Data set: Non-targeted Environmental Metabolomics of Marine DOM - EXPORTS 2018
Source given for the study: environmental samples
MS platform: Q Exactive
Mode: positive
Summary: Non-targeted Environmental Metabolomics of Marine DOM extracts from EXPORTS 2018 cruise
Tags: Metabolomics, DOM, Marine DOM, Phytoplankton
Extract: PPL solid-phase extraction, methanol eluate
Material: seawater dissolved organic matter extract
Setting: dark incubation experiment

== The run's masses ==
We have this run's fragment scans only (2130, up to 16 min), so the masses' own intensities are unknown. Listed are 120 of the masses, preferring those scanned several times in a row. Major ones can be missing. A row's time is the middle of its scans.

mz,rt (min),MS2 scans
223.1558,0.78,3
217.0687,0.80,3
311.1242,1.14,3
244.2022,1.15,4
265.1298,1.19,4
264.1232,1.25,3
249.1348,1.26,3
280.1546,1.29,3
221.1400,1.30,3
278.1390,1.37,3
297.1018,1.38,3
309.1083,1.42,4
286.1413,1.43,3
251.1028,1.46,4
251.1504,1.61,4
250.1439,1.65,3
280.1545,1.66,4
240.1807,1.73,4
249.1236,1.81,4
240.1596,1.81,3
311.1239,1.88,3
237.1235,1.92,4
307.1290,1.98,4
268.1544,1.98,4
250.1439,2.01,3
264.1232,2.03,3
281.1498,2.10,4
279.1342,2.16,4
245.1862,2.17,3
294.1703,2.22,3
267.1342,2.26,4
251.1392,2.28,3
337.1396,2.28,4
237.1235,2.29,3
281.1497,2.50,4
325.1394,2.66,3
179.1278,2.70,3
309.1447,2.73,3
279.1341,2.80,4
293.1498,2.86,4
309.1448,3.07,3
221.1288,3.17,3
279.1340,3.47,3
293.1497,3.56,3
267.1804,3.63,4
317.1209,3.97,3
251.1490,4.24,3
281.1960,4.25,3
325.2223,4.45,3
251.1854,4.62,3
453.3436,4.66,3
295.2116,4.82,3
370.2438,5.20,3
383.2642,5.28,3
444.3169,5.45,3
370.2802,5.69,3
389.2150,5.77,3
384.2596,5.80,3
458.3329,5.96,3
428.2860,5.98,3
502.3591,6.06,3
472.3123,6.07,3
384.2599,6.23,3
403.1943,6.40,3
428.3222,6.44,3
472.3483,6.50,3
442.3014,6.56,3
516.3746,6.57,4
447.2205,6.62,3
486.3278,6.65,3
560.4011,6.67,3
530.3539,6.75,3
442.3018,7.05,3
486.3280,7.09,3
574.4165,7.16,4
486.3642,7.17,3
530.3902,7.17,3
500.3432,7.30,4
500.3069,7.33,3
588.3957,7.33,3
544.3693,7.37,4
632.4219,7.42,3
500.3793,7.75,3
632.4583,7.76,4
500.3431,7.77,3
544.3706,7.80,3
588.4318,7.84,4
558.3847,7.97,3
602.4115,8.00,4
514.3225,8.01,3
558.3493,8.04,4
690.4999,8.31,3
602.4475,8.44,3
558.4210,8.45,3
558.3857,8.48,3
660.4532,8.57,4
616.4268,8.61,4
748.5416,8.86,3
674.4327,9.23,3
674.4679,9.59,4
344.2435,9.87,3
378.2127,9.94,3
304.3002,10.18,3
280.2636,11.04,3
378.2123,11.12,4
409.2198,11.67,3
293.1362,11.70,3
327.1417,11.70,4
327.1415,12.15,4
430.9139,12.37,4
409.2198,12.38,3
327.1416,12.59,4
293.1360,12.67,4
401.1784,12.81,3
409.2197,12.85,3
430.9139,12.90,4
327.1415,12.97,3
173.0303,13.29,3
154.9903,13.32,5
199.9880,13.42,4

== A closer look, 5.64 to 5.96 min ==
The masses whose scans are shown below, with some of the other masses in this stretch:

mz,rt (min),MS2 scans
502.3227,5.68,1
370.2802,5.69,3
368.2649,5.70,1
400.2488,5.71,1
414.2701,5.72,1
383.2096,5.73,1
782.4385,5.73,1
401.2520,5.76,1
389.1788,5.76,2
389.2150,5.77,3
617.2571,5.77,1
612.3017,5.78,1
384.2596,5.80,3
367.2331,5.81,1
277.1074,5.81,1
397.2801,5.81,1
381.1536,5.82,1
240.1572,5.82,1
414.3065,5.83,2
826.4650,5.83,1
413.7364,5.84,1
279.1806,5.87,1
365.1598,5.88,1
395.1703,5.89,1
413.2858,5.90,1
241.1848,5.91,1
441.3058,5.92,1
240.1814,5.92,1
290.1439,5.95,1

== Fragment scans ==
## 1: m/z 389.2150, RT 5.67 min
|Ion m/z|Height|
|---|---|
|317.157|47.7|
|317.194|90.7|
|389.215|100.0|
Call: Likely formula C17H34O8 ([M+Na]+, ion C17H34NaO8+). A better scan would help confirm this.
Assigned peaks:
- m/z 317.157 C13H26NaO7+ (loss of C4H8O)
- m/z 317.194 C14H30NaO6+ (loss of C3H4O2)
- m/z 389.215 C17H34NaO8+ (precursor)
Possible structures for C17H34O8 [M+Na]+ (probability):
- CCCCOCCOCCOCCOCCOCCOCCC(=O)O, p=0.19
- CC(O)COC(C)COC(C)COC(C)COC(C)COCC(=O)O (in silico), p=0.05
- something else, p=0.76

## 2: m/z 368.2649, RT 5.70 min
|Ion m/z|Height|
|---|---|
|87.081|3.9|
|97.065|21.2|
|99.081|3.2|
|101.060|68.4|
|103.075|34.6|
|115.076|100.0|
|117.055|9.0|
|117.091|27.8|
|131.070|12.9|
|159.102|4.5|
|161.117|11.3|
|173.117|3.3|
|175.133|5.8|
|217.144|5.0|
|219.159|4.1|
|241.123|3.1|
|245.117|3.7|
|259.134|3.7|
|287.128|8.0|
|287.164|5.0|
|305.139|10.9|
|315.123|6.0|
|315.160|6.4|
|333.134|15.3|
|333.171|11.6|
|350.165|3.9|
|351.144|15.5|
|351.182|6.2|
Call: Likely formula C17H34O7 ([M+NH4]+, ion C17H38NO7+).
Assigned peaks:
- m/z 97.065 C6H9O+
- m/z 101.060 C5H9O2+
- m/z 103.075 C5H11O2+
- m/z 115.076 C6H11O2+
- m/z 117.055 C5H9O3+
- m/z 117.091 C6H13O2+
- m/z 131.070 C6H11O3+
- m/z 159.102 C8H15O3+
- m/z 161.117 C8H17O3+
- m/z 175.133 C9H19O3+
- m/z 219.159 C11H23O4+

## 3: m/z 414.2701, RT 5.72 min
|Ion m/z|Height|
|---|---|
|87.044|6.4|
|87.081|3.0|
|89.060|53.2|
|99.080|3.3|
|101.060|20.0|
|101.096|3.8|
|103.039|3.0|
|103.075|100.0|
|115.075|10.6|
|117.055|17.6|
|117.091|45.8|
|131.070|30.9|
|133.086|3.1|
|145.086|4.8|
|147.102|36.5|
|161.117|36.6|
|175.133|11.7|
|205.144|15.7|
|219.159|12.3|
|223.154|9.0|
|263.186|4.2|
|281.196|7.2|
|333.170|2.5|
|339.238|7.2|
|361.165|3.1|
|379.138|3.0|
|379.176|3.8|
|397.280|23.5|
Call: Likely formula C18H36O9 ([M+NH4]+, ion C18H40NO9+).
Assigned peaks:
- m/z 87.044 C4H7O2+
- m/z 89.060 C4H9O2+
- m/z 101.060 C5H9O2+
- m/z 103.075 C5H11O2+
- m/z 115.075 C6H11O2+
- m/z 117.055 C5H9O3+
- m/z 117.091 C6H13O2+
- m/z 131.070 C6H11O3+
- m/z 145.086 C7H13O3+
- m/z 147.102 C7H15O3+
- m/z 161.117 C8H17O3+
- m/z 175.133 C9H19O3+
- m/z 205.144 C10H21O4+
- m/z 219.159 C11H23O4+
- m/z 223.154 C10H23O5+
- m/z 263.186 C13H27O5+
- m/z 281.196 C13H29O6+
- m/z 339.238 C16H35O7+ (loss of C2H5NO2)

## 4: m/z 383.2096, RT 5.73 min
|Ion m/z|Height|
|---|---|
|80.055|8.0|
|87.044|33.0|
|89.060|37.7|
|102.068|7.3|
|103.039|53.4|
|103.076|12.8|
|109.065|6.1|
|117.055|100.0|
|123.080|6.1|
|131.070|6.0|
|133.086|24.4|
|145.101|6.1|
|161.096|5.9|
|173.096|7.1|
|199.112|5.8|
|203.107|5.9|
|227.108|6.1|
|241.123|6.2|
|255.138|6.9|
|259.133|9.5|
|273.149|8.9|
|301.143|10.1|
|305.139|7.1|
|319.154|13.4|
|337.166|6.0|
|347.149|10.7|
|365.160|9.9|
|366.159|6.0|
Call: Low-mass fragments fit 145.101 C11H13+, 133.086 C6H13O3+, 131.070 C6H11O3+, 123.080 C8H11O+, 117.055 C5H9O3+, 109.065 C7H9O+, 103.076 C5H11O2+, 103.039 C4H7O3+, 89.060 C4H9O2+, 87.044 C4H7O2+. Often a marker: 133.086 (polyethylene glycol unit), 89.060 (polyethylene glycol unit); isomers are possible. No formula scored well. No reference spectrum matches.

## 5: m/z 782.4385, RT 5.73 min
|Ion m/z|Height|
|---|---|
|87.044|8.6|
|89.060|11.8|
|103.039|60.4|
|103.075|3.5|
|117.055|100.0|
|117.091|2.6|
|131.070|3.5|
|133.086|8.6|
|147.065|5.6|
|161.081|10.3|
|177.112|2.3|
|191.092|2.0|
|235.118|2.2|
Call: Tentatively COC(=O)COCCOCCOCCOCCOCCOCCOCCOCCOCCOCCOCCOCCOCCOCCOCC(=O)O (C33H64O19, [M+NH4]+). Likely class: Carboxylic acids and derivatives.
Assigned peaks:
- m/z 87.044 C4H7O2+
- m/z 89.060 C4H9O2+
- m/z 103.039 C4H7O3+
- m/z 117.055 C5H9O3+
- m/z 133.086 C6H13O3+
- m/z 147.065 C6H11O4+
- m/z 161.081 C7H13O4+
Possible structures for C33H64O19 [M+NH4]+ (probability):
- COC(=O)COCCOCCOCCOCCOCCOCCOCCOCCOCCOCCOCCOCCOCCOCCOCC(=O)O, p=0.66
- something else, p=0.34

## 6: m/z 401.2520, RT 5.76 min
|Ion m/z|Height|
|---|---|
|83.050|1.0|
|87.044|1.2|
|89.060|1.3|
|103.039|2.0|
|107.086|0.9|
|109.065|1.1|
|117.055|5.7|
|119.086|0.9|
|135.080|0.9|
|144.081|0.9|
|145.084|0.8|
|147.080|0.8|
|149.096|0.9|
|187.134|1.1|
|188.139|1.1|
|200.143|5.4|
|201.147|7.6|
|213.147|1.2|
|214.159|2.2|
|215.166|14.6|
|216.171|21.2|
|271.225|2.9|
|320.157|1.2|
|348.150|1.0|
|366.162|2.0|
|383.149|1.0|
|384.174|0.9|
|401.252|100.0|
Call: Best ion formula, uncertain: C24H34NO4+. The selected precursor is its M+1 isotope peak.

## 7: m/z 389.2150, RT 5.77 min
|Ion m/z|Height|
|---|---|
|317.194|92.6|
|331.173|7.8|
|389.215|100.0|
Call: Likely formula C17H34O8 ([M+Na]+, ion C17H34NaO8+). A better scan would help confirm this.
Assigned peaks:
- m/z 317.194 C14H30NaO6+ (loss of C3H4O2)
- m/z 331.173 C14H28NaO7+ (loss of C3H6O)
- m/z 389.215 C17H34NaO8+ (precursor)
Possible structures for C17H34O8 [M+Na]+ (probability):
- CCCCOCCOCCOCCOCCOCCOCCC(=O)O, p=0.19
- CC(O)COC(C)COC(C)COC(C)COC(C)COCC(=O)O (in silico), p=0.05
- something else, p=0.76

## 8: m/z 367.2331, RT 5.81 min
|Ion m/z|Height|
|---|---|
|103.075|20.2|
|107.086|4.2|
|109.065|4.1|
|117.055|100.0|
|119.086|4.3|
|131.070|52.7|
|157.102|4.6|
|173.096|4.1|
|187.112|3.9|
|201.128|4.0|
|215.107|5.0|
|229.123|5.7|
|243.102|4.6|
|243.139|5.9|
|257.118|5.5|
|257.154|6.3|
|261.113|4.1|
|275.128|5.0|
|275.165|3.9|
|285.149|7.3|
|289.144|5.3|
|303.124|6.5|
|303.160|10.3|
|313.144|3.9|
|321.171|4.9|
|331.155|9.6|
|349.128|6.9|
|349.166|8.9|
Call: Elutes with scan 1, and the two masses fit one molecule, C17H34O8, as [M+Na]+ there and [M+H]+ here. So this ion is probably C17H35O8+.
Assigned peaks:
- m/z 103.075 C5H11O2+
- m/z 107.086 C8H11+
- m/z 109.065 C7H9O+
- m/z 117.055 C5H9O3+
- m/z 119.086 C9H11+
- m/z 131.070 C6H11O3+
- m/z 157.102 C12H13+
- m/z 173.096 C12H13O+

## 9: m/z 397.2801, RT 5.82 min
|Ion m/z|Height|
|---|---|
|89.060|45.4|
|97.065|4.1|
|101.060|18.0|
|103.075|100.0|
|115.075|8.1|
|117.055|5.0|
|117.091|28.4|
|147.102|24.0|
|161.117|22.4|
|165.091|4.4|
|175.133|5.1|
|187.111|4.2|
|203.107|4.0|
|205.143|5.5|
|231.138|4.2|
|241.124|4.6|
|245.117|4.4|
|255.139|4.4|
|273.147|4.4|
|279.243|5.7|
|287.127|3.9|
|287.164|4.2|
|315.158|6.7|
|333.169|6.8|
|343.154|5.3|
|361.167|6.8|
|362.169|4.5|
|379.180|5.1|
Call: Likely formula C19H40O8 ([M+H]+, ion C19H41O8+).
Assigned peaks:
- m/z 89.060 C4H9O2+
- m/z 97.065 C6H9O+
- m/z 101.060 C5H9O2+
- m/z 103.075 C5H11O2+
- m/z 115.075 C6H11O2+
- m/z 117.055 C5H9O3+
- m/z 117.091 C6H13O2+
- m/z 147.102 C7H15O3+
- m/z 161.117 C8H17O3+
- m/z 165.091 C10H13O2+
- m/z 175.133 C9H19O3+
- m/z 187.111 C13H15O+
- m/z 205.143 C10H21O4+

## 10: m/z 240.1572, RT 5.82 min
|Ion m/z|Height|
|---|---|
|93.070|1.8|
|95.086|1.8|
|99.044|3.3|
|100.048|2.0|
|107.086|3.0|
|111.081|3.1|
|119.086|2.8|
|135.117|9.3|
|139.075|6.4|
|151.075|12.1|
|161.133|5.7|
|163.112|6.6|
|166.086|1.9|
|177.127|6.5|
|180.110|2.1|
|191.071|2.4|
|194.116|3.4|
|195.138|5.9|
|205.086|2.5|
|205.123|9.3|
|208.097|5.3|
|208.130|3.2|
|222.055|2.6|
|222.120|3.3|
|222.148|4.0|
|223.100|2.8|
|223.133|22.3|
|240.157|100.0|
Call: Mass differences fit CH4O to 208.130, C2H6O to 194.116. No formula scored well. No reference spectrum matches.

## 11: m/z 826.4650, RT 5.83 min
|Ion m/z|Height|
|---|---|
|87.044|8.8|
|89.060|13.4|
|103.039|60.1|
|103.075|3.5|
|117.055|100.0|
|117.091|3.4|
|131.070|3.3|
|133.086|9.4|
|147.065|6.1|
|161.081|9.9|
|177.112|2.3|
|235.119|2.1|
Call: Tentatively COC(=O)COCCOCCOCCOCCOCCOCCOCCOCCOCCOCCOCCOCCOCCOCCOCCOCC(=O)O (C35H68O20, [M+NH4]+).
Assigned peaks:
- m/z 87.044 C4H7O2+
- m/z 89.060 C4H9O2+
- m/z 103.039 C4H7O3+
- m/z 117.055 C5H9O3+
- m/z 133.086 C6H13O3+
- m/z 147.065 C6H11O4+
- m/z 161.081 C7H13O4+
Possible structures for C35H68O20 [M+NH4]+ (probability):
- COC(=O)COCCOCCOCCOCCOCCOCCOCCOCCOCCOCCOCCOCCOCCOCCOCCOCC(=O)O, p=0.52
- something else, p=0.48

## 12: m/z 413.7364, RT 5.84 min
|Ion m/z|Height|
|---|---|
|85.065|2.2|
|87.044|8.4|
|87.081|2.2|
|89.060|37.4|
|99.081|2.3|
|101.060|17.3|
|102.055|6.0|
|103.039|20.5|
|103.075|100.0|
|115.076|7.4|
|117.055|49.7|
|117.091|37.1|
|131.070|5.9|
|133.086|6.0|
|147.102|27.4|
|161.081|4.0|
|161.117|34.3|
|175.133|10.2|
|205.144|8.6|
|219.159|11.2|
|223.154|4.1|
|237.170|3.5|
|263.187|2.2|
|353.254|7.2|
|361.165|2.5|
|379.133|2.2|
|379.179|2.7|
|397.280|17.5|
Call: Low-mass fragments fit 161.117 C8H17O3+, 147.102 C7H15O3+, 133.086 C6H13O3+, 131.070 C6H11O3+, 117.091 C6H13O2+, 117.055 C5H9O3+, 115.076 C6H11O2+, 103.075 C5H11O2+, 103.039 C4H7O3+, 102.055 C4H8NO2+, 101.060 C5H9O2+, 89.060 C4H9O2+, 87.044 C4H7O2+. Often a marker: 89.060 (polyethylene glycol unit); isomers are possible. No formula scored well. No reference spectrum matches.

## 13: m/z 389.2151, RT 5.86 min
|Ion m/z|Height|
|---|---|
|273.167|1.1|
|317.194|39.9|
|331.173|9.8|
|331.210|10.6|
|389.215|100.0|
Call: Likely formula C17H34O8 ([M+Na]+, ion C17H34NaO8+).
Assigned peaks:
- m/z 317.194 C14H30NaO6+ (loss of C3H4O2)
- m/z 331.173 C14H28NaO7+ (loss of C3H6O)
- m/z 331.210 C15H32NaO6+ (loss of C2H2O2)
- m/z 389.215 C17H34NaO8+ (precursor)
Possible structures for C17H34O8 [M+Na]+ (probability):
- CCCCOCCOCCOCCOCCOCCOCCC(=O)O, p=0.23
- CC(O)COC(C)COC(C)COC(C)COC(C)COCC(=O)O (in silico), p=0.07
- something else, p=0.70

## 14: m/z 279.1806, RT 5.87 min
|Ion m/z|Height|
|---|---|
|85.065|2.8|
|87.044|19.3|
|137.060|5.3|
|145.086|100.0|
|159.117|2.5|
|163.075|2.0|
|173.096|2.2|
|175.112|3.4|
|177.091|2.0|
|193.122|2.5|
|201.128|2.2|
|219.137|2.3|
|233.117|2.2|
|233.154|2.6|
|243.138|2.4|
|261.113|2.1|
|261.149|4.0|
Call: Likely formula C13H26O6 ([M+H]+, ion C13H27O6+).
Assigned peaks:
- m/z 87.044 C4H7O2+
- m/z 137.060 C8H9O2+
- m/z 145.086 C7H13O3+

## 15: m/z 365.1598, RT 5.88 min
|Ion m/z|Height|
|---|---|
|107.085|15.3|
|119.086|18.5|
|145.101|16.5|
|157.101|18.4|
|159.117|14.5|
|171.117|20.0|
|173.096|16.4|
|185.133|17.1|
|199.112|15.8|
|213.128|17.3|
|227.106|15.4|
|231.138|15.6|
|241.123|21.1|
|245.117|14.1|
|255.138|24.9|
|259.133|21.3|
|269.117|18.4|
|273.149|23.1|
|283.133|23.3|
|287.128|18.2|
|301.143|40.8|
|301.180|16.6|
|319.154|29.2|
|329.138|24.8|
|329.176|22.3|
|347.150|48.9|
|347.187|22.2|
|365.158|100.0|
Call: Likely formula C19H24O7 ([M+H]+, ion C19H25O7+).
Assigned peaks:
- m/z 107.085 C8H11+
- m/z 119.086 C9H11+
- m/z 145.101 C11H13+
- m/z 157.101 C12H13+
- m/z 159.117 C12H15+
- m/z 171.117 C13H15+
- m/z 173.096 C12H13O+
- m/z 185.133 C14H17+
- m/z 199.112 C14H15O+
- m/z 213.128 C15H17O+
- m/z 227.106 C15H15O2+
- m/z 231.138 C15H19O2+
- m/z 241.123 C16H17O2+
- m/z 245.117 C15H17O3+
- m/z 255.138 C17H19O2+
- m/z 259.133 C16H19O3+
- m/z 269.117 C17H17O3+
- m/z 273.149 C17H21O3+ (loss of C2H4O4)
- m/z 283.133 C18H19O3+
- m/z 287.128 C17H19O4+ (loss of C2H6O3)
- m/z 301.143 C18H21O4+ (loss of CH2O2 + H2O)
- m/z 319.154 C18H23O5+ (loss of CH2O2)
- m/z 329.138 C19H21O5+ (loss of 2 H2O)
- m/z 347.150 C19H23O6+ (loss of H2O)
- m/z 365.158 C19H25O7+ (precursor)

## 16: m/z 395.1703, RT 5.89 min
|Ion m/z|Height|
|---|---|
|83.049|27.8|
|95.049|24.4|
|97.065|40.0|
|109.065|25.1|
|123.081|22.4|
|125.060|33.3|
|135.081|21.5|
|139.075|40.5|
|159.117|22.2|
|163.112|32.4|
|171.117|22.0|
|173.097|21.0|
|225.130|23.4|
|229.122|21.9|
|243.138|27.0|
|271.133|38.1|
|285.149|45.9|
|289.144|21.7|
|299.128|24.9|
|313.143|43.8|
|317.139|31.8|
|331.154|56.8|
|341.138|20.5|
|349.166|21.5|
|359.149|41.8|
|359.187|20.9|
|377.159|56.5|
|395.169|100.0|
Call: Likely formula C20H26O8 ([M+H]+, ion C20H27O8+).
Assigned peaks:
- m/z 83.049 C5H7O+
- m/z 95.049 C6H7O+
- m/z 97.065 C6H9O+
- m/z 109.065 C7H9O+
- m/z 123.081 C8H11O+
- m/z 125.060 C7H9O2+
- m/z 135.081 C9H11O+
- m/z 139.075 C8H11O2+
- m/z 159.117 C12H15+
- m/z 163.112 C11H15O+
- m/z 171.117 C13H15+
- m/z 173.097 C12H13O+
- m/z 229.122 C15H17O2+
- m/z 243.138 C16H19O2+
- m/z 271.133 C17H19O3+
- m/z 285.149 C18H21O3+
- m/z 289.144 C17H21O4+
- m/z 299.128 C18H19O4+
- m/z 313.143 C19H21O4+
- m/z 317.139 C18H21O5+ (loss of C2H6O3)
- m/z 331.154 C19H23O5+ (loss of CH2O2 + H2O)
- m/z 341.138 C20H21O5+ (loss of 3 H2O)
- m/z 359.149 C20H23O6+ (loss of 2 H2O)
- m/z 377.159 C20H25O7+ (loss of H2O)
- m/z 395.169 C20H27O8+ (precursor)

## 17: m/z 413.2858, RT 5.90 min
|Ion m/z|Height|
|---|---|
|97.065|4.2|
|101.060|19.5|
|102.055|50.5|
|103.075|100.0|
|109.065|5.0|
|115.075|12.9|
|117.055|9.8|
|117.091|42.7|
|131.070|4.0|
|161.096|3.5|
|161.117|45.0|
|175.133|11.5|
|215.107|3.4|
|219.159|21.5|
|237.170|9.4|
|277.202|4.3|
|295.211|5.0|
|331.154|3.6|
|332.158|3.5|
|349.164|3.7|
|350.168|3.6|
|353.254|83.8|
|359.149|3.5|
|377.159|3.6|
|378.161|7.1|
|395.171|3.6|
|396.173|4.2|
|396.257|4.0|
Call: Precursor ion composition C18H41N2O8+; no structure assigned.
Assigned peaks:
- m/z 97.065 C6H9O+
- m/z 101.060 C5H9O2+
- m/z 102.055 C4H8NO2+
- m/z 103.075 C5H11O2+
- m/z 109.065 C7H9O+
- m/z 115.075 C6H11O2+
- m/z 117.055 C5H9O3+
- m/z 117.091 C6H13O2+
- m/z 131.070 C6H11O3+
- m/z 161.117 C8H17O3+
- m/z 175.133 C9H19O3+
- m/z 219.159 C11H23O4+
- m/z 237.170 C11H25O5+
- m/z 277.202 C14H29O5+
- m/z 295.211 C14H31O6+
- m/z 353.254 C17H37O7+ (loss of CH4N2O)

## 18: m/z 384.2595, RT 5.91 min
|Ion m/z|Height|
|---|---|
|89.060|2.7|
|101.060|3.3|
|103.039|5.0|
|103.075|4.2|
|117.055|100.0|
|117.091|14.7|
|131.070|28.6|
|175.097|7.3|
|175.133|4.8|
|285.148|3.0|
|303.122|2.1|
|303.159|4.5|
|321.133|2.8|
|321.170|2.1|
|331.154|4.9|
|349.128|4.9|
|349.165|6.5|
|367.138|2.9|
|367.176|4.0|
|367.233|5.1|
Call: This mass peaks at the same time as that of scan 1, and the two masses fit one molecule, C17H34O8, as [M+Na]+ there and [M+NH4]+ here. The ion is then C17H38NO8+.
Assigned peaks:
- m/z 103.039 C4H7O3+
- m/z 103.075 C5H11O2+
- m/z 117.055 C5H9O3+
- m/z 117.091 C6H13O2+
- m/z 131.070 C6H11O3+
- m/z 175.097 C8H15O4+
- m/z 175.133 C9H19O3+
- m/z 367.233 C17H35O8+ (loss of NH3)

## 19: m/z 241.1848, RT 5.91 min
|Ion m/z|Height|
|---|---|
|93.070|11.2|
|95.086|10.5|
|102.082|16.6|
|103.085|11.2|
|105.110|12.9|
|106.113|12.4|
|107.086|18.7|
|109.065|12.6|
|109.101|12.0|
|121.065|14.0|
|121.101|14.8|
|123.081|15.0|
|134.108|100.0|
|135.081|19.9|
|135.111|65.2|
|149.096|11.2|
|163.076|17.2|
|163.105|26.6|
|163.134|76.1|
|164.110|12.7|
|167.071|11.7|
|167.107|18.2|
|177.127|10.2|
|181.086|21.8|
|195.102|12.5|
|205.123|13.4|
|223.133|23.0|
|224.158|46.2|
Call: Mass differences fit NH3 to 224.158. No formula scored well. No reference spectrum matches.

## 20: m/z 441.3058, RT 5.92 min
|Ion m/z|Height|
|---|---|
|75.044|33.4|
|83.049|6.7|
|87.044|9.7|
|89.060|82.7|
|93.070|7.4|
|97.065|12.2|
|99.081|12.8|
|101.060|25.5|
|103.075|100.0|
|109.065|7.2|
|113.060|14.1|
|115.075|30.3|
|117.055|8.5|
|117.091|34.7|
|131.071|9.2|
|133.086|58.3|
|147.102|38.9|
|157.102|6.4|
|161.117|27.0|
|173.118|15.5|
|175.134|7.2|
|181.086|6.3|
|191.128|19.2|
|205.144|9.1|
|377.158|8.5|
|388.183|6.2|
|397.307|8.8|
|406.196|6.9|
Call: Likely formula C21H44O9 ([M+H]+, ion C21H45O9+).
Assigned peaks:
- m/z 75.044 C3H7O2+
- m/z 83.049 C5H7O+
- m/z 87.044 C4H7O2+
- m/z 89.060 C4H9O2+
- m/z 93.070 C7H9+
- m/z 97.065 C6H9O+
- m/z 99.081 C6H11O+
- m/z 101.060 C5H9O2+
- m/z 103.075 C5H11O2+
- m/z 109.065 C7H9O+
- m/z 113.060 C6H9O2+
- m/z 115.075 C6H11O2+
- m/z 117.055 C5H9O3+
- m/z 117.091 C6H13O2+
- m/z 131.071 C6H11O3+
- m/z 133.086 C6H13O3+
- m/z 147.102 C7H15O3+
- m/z 157.102 C12H13+
- m/z 161.117 C8H17O3+
- m/z 173.118 C9H17O3+
- m/z 175.134 C9H19O3+
- m/z 181.086 C10H13O3+
- m/z 191.128 C9H19O4+
- m/z 205.144 C10H21O4+

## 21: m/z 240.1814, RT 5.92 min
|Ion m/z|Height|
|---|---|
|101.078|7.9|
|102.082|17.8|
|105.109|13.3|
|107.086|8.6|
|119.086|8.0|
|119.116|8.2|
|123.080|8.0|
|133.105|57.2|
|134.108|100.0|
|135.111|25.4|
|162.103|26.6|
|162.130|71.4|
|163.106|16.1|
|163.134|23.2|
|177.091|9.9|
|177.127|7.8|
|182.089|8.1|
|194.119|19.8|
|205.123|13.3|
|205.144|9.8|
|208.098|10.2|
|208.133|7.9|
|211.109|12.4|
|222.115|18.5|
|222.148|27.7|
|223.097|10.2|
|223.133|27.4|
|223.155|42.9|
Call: Mass differences fit NH3 to 223.155. No formula scored well. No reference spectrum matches.

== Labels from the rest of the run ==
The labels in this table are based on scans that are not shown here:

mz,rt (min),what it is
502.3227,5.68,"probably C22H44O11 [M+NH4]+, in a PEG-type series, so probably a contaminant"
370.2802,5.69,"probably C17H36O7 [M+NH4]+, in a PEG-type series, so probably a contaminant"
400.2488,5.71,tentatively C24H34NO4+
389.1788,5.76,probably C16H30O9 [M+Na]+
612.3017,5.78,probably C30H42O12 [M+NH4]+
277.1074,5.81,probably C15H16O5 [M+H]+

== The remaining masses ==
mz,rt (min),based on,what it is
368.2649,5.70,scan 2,probably C17H34O7 [M+NH4]+
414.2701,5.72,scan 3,"probably C18H36O9 [M+NH4]+, in a PEG-type series, so probably a contaminant"
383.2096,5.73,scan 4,unknown
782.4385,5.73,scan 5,"tentatively COC(=O)COCCOCCOCCOCCOCCOCCOCCOCCOCCOCCOCCOCCOCCOCCOCC(=O)O, C33H64O19 [M+NH4]+, usually a lab contaminant"
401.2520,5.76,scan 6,perhaps an isotope peak of C24H34NO4+
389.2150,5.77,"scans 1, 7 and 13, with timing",probably [M+Na]+ of the molecule that gives 367.2331 (C17H34O8)
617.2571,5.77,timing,probably [M+Na]+ of the molecule that gives 612.3017 (C30H42O12)
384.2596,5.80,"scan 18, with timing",probably [M+NH4]+ of the molecule that gives 367.2331 (C17H34O8)
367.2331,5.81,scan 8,probably C17H34O8 [M+H]+
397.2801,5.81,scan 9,probably C19H40O8 [M+H]+
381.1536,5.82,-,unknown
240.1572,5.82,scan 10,unknown
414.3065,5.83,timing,probably [M+NH4]+ of the molecule that gives 397.2801 (C19H40O8)
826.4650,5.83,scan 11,"tentatively COC(=O)COCCOCCOCCOCCOCCOCCOCCOCCOCCOCCOCCOCCOCCOCCOCCOCC(=O)O, C35H68O20 [M+NH4]+, usually a lab contaminant"
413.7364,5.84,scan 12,unknown
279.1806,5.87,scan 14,probably C13H26O6 [M+H]+
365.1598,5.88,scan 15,probably C19H24O7 [M+H]+
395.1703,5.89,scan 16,probably C20H26O8 [M+H]+
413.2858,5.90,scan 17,C18H41N2O8+
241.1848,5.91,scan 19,unknown
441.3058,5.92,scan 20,probably C21H44O9 [M+H]+
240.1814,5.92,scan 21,unknown
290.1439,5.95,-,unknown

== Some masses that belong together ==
- At 5.78 min, 2 masses probably come from one molecule, C30H42O12: 612.3017 [M+NH4]+ and 617.2571 [M+Na]+.
- At 5.81 min, 3 masses probably come from one molecule, C17H34O8: 367.2331 [M+H]+, 389.2150 [M+Na]+ and 384.2596 [M+NH4]+.
- At 5.81 min, 2 masses probably come from one molecule, C19H40O8: 397.2801 [M+H]+ and 414.3065 [M+NH4]+.